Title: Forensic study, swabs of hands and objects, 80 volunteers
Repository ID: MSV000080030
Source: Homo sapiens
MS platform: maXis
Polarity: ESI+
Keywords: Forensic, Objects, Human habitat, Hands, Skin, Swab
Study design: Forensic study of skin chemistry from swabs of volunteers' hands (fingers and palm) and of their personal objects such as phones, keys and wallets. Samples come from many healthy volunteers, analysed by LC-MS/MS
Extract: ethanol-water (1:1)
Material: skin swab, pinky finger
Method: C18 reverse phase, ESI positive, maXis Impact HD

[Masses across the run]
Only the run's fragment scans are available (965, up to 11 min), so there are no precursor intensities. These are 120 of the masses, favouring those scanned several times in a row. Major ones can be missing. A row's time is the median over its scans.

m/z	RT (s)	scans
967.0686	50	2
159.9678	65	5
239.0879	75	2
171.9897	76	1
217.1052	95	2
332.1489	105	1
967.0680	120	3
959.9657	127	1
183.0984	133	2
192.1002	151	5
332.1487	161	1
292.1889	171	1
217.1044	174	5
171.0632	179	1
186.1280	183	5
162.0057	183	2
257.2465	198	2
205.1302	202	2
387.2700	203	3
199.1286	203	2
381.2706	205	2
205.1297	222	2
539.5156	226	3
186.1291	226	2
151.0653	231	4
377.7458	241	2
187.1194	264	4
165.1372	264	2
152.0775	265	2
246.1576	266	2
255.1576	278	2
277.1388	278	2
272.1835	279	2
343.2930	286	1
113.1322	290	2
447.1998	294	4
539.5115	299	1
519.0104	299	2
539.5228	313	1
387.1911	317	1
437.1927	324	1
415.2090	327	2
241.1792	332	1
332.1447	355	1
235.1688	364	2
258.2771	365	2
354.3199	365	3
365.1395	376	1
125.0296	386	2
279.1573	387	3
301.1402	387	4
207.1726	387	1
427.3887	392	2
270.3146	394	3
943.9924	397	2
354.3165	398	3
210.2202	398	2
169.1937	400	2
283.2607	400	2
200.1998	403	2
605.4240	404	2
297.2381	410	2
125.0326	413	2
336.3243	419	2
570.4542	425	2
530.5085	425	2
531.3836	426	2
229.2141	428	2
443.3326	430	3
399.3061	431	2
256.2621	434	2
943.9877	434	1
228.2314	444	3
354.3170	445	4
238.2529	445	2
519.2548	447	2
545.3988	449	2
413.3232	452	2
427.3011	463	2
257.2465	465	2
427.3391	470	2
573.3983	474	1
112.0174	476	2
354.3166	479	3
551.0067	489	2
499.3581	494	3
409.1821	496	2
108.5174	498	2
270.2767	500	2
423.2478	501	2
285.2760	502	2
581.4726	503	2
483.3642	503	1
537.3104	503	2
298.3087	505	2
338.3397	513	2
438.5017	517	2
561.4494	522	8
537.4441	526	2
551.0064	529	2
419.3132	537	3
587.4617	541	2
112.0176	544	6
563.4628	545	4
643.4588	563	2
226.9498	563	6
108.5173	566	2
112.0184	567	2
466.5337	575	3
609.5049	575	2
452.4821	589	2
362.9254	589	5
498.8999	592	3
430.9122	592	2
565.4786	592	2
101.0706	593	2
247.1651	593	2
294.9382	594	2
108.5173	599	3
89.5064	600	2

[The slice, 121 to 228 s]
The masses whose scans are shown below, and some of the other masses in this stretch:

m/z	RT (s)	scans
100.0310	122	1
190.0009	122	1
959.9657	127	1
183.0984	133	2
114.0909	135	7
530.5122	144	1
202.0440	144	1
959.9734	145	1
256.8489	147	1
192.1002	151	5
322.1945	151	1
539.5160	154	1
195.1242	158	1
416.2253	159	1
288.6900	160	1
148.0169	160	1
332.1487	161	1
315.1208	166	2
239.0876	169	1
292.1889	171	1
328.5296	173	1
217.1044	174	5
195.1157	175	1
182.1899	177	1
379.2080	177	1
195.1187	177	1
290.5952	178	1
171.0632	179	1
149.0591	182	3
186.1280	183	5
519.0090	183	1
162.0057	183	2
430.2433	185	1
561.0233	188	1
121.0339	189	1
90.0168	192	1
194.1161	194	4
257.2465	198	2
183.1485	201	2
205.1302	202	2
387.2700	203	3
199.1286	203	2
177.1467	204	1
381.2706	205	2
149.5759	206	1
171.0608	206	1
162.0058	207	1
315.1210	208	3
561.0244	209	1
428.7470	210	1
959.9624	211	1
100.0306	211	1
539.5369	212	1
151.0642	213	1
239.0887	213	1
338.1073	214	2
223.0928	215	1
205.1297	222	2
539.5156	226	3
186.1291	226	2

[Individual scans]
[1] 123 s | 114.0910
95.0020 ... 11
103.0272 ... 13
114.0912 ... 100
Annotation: Ion formula C6H12NO+; adduct and structure open. This scan alone may not settle the call.

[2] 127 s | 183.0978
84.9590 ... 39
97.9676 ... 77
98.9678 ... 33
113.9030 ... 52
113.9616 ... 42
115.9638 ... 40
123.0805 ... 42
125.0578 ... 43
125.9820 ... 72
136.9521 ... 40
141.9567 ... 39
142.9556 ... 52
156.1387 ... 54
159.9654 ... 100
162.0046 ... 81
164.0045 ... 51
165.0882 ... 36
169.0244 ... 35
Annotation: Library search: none. No formula scored well. Precursor loses H2O to 165.0882.

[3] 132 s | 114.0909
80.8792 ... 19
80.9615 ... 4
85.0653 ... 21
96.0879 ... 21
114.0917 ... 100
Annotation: Ion formula C6H12NO+; adduct and structure open.

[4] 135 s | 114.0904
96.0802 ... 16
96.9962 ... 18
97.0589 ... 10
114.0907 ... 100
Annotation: Ion formula C6H12NO+; adduct and structure open. This scan alone may not settle the call.

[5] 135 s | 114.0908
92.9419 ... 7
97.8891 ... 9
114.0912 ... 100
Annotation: Ion formula probably C6H12NO+. This scan alone may not settle the call.

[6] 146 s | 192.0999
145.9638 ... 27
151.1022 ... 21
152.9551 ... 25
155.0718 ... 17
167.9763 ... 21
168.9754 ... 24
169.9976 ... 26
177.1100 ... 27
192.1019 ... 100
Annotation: Ion formula probably C11H14NO2+. This scan alone may not settle the call.

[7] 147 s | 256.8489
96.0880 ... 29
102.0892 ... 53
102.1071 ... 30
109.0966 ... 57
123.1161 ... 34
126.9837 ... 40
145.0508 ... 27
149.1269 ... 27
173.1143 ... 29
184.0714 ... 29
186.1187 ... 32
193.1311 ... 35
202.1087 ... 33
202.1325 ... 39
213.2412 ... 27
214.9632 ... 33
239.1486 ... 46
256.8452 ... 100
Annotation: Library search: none. No formula scored well.

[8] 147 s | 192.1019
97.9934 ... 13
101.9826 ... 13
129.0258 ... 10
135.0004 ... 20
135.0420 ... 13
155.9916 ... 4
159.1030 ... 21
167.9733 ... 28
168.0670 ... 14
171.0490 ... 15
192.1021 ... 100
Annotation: Ion formula probably C11H14NO2+. This scan alone may not settle the call.

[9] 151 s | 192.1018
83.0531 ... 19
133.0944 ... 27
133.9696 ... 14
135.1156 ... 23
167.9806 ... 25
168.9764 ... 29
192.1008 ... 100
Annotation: Ion formula probably C11H14NO2+. This scan alone may not settle the call.

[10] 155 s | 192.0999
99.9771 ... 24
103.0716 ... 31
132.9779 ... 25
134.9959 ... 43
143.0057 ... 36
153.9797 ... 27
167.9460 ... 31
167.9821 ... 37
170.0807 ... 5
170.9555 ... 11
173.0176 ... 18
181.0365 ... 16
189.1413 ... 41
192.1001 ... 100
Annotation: Ion formula probably C11H14NO2+. This scan alone may not settle the call. Much of the strong signal is not assigned to this ion.

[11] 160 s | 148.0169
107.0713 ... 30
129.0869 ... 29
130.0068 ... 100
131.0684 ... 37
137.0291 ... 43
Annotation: Likely formula C3H5N3O2S ([M+H]+, ion C3H6N3O2S+). Much of the strong signal is not assigned to this ion.

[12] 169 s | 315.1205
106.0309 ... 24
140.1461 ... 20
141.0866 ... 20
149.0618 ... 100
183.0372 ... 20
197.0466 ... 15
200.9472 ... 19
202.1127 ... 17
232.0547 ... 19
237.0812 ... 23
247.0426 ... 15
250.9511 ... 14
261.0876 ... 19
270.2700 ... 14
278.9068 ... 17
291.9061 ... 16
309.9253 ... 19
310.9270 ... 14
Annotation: Ion formula probably C18H19O5+. This scan alone may not settle the call. Much of the strong signal is not assigned to this ion.

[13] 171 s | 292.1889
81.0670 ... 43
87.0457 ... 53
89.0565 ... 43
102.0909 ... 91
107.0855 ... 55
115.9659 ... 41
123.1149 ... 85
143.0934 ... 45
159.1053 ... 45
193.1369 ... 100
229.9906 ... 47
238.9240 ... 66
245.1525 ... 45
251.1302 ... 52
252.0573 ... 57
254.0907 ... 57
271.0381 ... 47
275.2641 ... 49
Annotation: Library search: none. No formula scored well. Low-mass fragments fit 107.0855 C8H11+.

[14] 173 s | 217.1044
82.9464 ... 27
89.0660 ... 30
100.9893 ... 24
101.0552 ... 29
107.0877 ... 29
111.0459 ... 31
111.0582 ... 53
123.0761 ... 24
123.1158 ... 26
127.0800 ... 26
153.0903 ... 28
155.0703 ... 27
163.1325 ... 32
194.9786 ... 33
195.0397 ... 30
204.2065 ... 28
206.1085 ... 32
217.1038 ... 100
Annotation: Ion formula probably C9H14N4NaO+. This scan alone may not settle the call. Much of the strong signal is not assigned to this ion.

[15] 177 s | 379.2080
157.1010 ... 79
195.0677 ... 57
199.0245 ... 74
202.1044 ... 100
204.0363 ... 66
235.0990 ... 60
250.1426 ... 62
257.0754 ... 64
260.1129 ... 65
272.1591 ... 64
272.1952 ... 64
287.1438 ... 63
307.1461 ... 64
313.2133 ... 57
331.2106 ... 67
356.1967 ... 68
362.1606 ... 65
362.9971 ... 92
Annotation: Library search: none. No formula scored well. Low-mass fragments fit 157.1010 C12H13+.

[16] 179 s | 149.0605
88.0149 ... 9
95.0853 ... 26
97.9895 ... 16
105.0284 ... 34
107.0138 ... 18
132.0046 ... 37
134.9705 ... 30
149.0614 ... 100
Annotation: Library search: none. No formula scored well. Precursor loses C3H6 to 107.0138.

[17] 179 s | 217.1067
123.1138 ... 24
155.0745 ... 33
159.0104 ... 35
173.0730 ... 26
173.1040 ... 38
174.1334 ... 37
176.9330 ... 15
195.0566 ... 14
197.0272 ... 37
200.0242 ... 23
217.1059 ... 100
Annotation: Ion formula C10H17O5+; adduct and structure open. This scan alone may not settle the call. Much of the strong signal is not assigned to this ion.

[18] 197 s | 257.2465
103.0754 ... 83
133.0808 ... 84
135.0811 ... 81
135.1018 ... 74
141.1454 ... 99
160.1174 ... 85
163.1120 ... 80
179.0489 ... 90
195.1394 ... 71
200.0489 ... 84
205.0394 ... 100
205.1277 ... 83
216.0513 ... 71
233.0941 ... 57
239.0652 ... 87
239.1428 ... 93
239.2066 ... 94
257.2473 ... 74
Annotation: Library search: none. No formula scored well.

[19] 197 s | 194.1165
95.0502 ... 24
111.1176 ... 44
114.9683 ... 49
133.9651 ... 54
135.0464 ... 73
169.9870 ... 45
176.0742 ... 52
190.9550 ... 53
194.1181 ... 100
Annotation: Ion formula probably C11H16NO2+. Much of the strong signal is not assigned to this ion.

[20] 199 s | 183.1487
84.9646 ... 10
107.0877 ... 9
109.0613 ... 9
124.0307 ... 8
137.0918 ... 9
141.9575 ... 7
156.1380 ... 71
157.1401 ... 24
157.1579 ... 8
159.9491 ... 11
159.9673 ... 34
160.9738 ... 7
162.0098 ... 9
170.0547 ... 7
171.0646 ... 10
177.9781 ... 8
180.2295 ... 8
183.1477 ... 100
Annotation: Ion formula probably C10H19N2O+.

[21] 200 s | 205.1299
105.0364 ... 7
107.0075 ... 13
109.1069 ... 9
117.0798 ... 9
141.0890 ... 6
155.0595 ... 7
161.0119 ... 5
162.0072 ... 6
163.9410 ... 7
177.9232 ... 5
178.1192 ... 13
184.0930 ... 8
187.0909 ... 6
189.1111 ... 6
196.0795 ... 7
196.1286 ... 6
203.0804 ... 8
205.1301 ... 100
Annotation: Ion formula C10H18N2NaO+; adduct and structure open. Another ion of the same compound would help confirm this.

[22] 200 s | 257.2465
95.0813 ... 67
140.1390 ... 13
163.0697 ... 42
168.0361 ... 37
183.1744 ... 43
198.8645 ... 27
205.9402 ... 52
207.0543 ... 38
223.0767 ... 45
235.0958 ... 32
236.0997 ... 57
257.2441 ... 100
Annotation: Ion formula probably C16H33O2+. Much of the strong signal is not assigned to this ion.

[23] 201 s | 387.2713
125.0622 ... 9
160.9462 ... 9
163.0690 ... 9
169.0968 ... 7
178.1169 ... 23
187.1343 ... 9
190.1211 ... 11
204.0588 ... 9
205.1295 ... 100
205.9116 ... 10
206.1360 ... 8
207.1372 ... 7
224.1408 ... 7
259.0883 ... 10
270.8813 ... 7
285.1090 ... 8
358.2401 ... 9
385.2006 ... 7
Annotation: Ion formula C20H36N4NaO2+; adduct and structure open. This scan alone may not settle the call.
Peak formulas, by exact mass: 169.0968 = C8H13N2O2+; 190.1211 = C12H16NO+; 205.1295 = C10H18N2NaO+; 207.1372 = C13H19O2+; 224.1408 = C14H19NNa+

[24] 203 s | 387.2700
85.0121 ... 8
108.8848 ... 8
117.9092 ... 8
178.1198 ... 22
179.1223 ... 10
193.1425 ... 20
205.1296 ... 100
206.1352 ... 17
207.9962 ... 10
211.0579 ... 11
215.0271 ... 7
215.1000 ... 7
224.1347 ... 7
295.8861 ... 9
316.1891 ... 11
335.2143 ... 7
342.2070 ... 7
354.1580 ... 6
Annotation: Ion formula probably C20H36N4NaO2+. This scan alone may not settle the call.
Peak formulas, by exact mass: 178.1198 = C9H17NNaO+; 193.1425 = C8H18N4Na+; 205.1296 = C10H18N2NaO+; 224.1347 = C9H19N3NaO2+

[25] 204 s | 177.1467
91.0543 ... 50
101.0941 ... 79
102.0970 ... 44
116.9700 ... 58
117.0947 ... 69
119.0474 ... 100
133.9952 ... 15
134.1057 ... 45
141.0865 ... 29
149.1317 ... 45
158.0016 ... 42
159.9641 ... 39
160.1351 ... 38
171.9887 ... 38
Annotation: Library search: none. No formula scored well.

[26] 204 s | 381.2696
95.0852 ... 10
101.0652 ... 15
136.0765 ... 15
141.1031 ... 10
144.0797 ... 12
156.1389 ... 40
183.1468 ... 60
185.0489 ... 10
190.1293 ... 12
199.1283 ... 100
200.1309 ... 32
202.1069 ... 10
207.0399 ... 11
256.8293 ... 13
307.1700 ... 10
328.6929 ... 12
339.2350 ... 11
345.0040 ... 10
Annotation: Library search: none. No formula scored well. Low-mass fragments fit 156.1389 C9H18NO+, 144.0797 C10H10N+, 95.0852 C7H11+.

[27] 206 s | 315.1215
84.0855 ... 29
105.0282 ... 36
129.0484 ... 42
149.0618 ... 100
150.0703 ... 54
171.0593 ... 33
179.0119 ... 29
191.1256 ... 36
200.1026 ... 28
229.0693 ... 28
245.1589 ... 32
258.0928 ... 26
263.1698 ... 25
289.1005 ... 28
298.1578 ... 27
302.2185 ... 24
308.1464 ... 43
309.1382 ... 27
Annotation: Ion formula probably C18H19O5+. This scan alone may not settle the call. Much of the strong signal is not assigned to this ion.

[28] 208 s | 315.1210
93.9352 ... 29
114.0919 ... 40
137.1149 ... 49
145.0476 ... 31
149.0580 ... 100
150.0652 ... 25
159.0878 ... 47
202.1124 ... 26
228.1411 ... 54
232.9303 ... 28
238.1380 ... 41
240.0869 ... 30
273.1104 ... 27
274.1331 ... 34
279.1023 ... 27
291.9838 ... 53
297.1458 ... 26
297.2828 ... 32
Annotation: Ion formula probably C18H19O5+. This scan alone may not settle the call. Much of the strong signal is not assigned to this ion.

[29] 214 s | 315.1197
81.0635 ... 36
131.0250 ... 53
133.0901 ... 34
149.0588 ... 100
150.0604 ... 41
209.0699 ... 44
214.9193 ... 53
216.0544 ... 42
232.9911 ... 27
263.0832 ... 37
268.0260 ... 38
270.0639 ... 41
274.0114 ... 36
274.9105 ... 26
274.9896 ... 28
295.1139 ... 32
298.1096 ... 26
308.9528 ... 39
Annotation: Ion formula probably C18H19O5+. This scan alone may not settle the call. Much of the strong signal is not assigned to this ion.

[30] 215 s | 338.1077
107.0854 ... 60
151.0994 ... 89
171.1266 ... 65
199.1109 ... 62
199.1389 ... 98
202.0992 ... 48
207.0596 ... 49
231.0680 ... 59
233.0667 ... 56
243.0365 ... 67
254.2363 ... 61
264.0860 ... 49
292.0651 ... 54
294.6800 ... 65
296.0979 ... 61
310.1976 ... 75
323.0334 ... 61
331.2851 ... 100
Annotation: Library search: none. No formula scored well. Precursor loses C2H2O to 296.0979, C2H6O to 292.0651. Low-mass fragments fit 107.0854 C8H11+.

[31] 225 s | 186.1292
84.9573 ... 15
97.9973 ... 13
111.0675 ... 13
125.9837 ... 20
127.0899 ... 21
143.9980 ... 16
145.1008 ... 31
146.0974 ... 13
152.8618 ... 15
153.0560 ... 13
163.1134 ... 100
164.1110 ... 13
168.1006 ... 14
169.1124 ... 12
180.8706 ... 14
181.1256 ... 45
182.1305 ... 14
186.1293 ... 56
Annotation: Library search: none. No formula scored well. Low-mass fragments fit 145.1008 C11H13+.

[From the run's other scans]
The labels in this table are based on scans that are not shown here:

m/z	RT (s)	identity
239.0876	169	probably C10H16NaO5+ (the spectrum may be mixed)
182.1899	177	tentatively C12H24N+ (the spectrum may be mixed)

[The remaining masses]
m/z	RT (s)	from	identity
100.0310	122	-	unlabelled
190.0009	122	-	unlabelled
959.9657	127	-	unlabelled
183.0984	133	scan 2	unlabelled
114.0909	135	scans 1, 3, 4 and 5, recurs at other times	probably C6H12NO+ (perhaps background, or a peak's tail)
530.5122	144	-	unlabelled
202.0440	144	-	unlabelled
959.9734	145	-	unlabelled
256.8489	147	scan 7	unlabelled
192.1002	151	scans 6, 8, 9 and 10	tentatively C11H14NO2+
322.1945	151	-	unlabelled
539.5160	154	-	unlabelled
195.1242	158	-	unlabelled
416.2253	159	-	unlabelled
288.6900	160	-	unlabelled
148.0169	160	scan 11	probably C3H5N3O2S [M+H]+ (the spectrum may be mixed)
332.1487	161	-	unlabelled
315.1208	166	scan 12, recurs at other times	tentatively C18H19O5+ (the spectrum may be mixed) (perhaps background, or a peak's tail)
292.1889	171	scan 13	unlabelled
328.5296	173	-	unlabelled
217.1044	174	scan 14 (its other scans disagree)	tentatively C9H14N4NaO+ (the spectrum may be mixed)
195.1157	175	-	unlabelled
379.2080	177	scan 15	unlabelled
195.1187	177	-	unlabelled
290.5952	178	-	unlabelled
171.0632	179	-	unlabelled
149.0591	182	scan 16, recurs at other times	unlabelled (perhaps background, or a peak's tail)
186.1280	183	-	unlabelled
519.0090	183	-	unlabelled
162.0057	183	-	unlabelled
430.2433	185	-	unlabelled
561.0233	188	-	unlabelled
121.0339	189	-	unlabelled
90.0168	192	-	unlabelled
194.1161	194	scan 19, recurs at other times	tentatively C11H16NO2+ (the spectrum may be mixed) (perhaps background, or a peak's tail)
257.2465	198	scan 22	tentatively C16H33O2+ (the spectrum may be mixed)
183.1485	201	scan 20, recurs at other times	tentatively C10H19N2O+ (perhaps background, or a peak's tail)
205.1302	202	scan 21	probably C10H18N2NaO+
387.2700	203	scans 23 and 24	probably C20H36N4NaO2+
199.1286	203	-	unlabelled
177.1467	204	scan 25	unlabelled
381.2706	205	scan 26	unlabelled
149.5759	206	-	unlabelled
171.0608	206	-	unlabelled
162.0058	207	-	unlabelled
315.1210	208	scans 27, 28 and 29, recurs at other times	tentatively C18H19O5+ (the spectrum may be mixed) (perhaps background, or a peak's tail)
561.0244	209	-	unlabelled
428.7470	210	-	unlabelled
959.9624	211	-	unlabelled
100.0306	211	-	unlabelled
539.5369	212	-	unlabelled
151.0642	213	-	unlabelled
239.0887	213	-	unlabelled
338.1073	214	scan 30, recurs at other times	unlabelled (perhaps background, or a peak's tail)
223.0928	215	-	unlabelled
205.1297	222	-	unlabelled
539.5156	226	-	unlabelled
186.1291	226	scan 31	unlabelled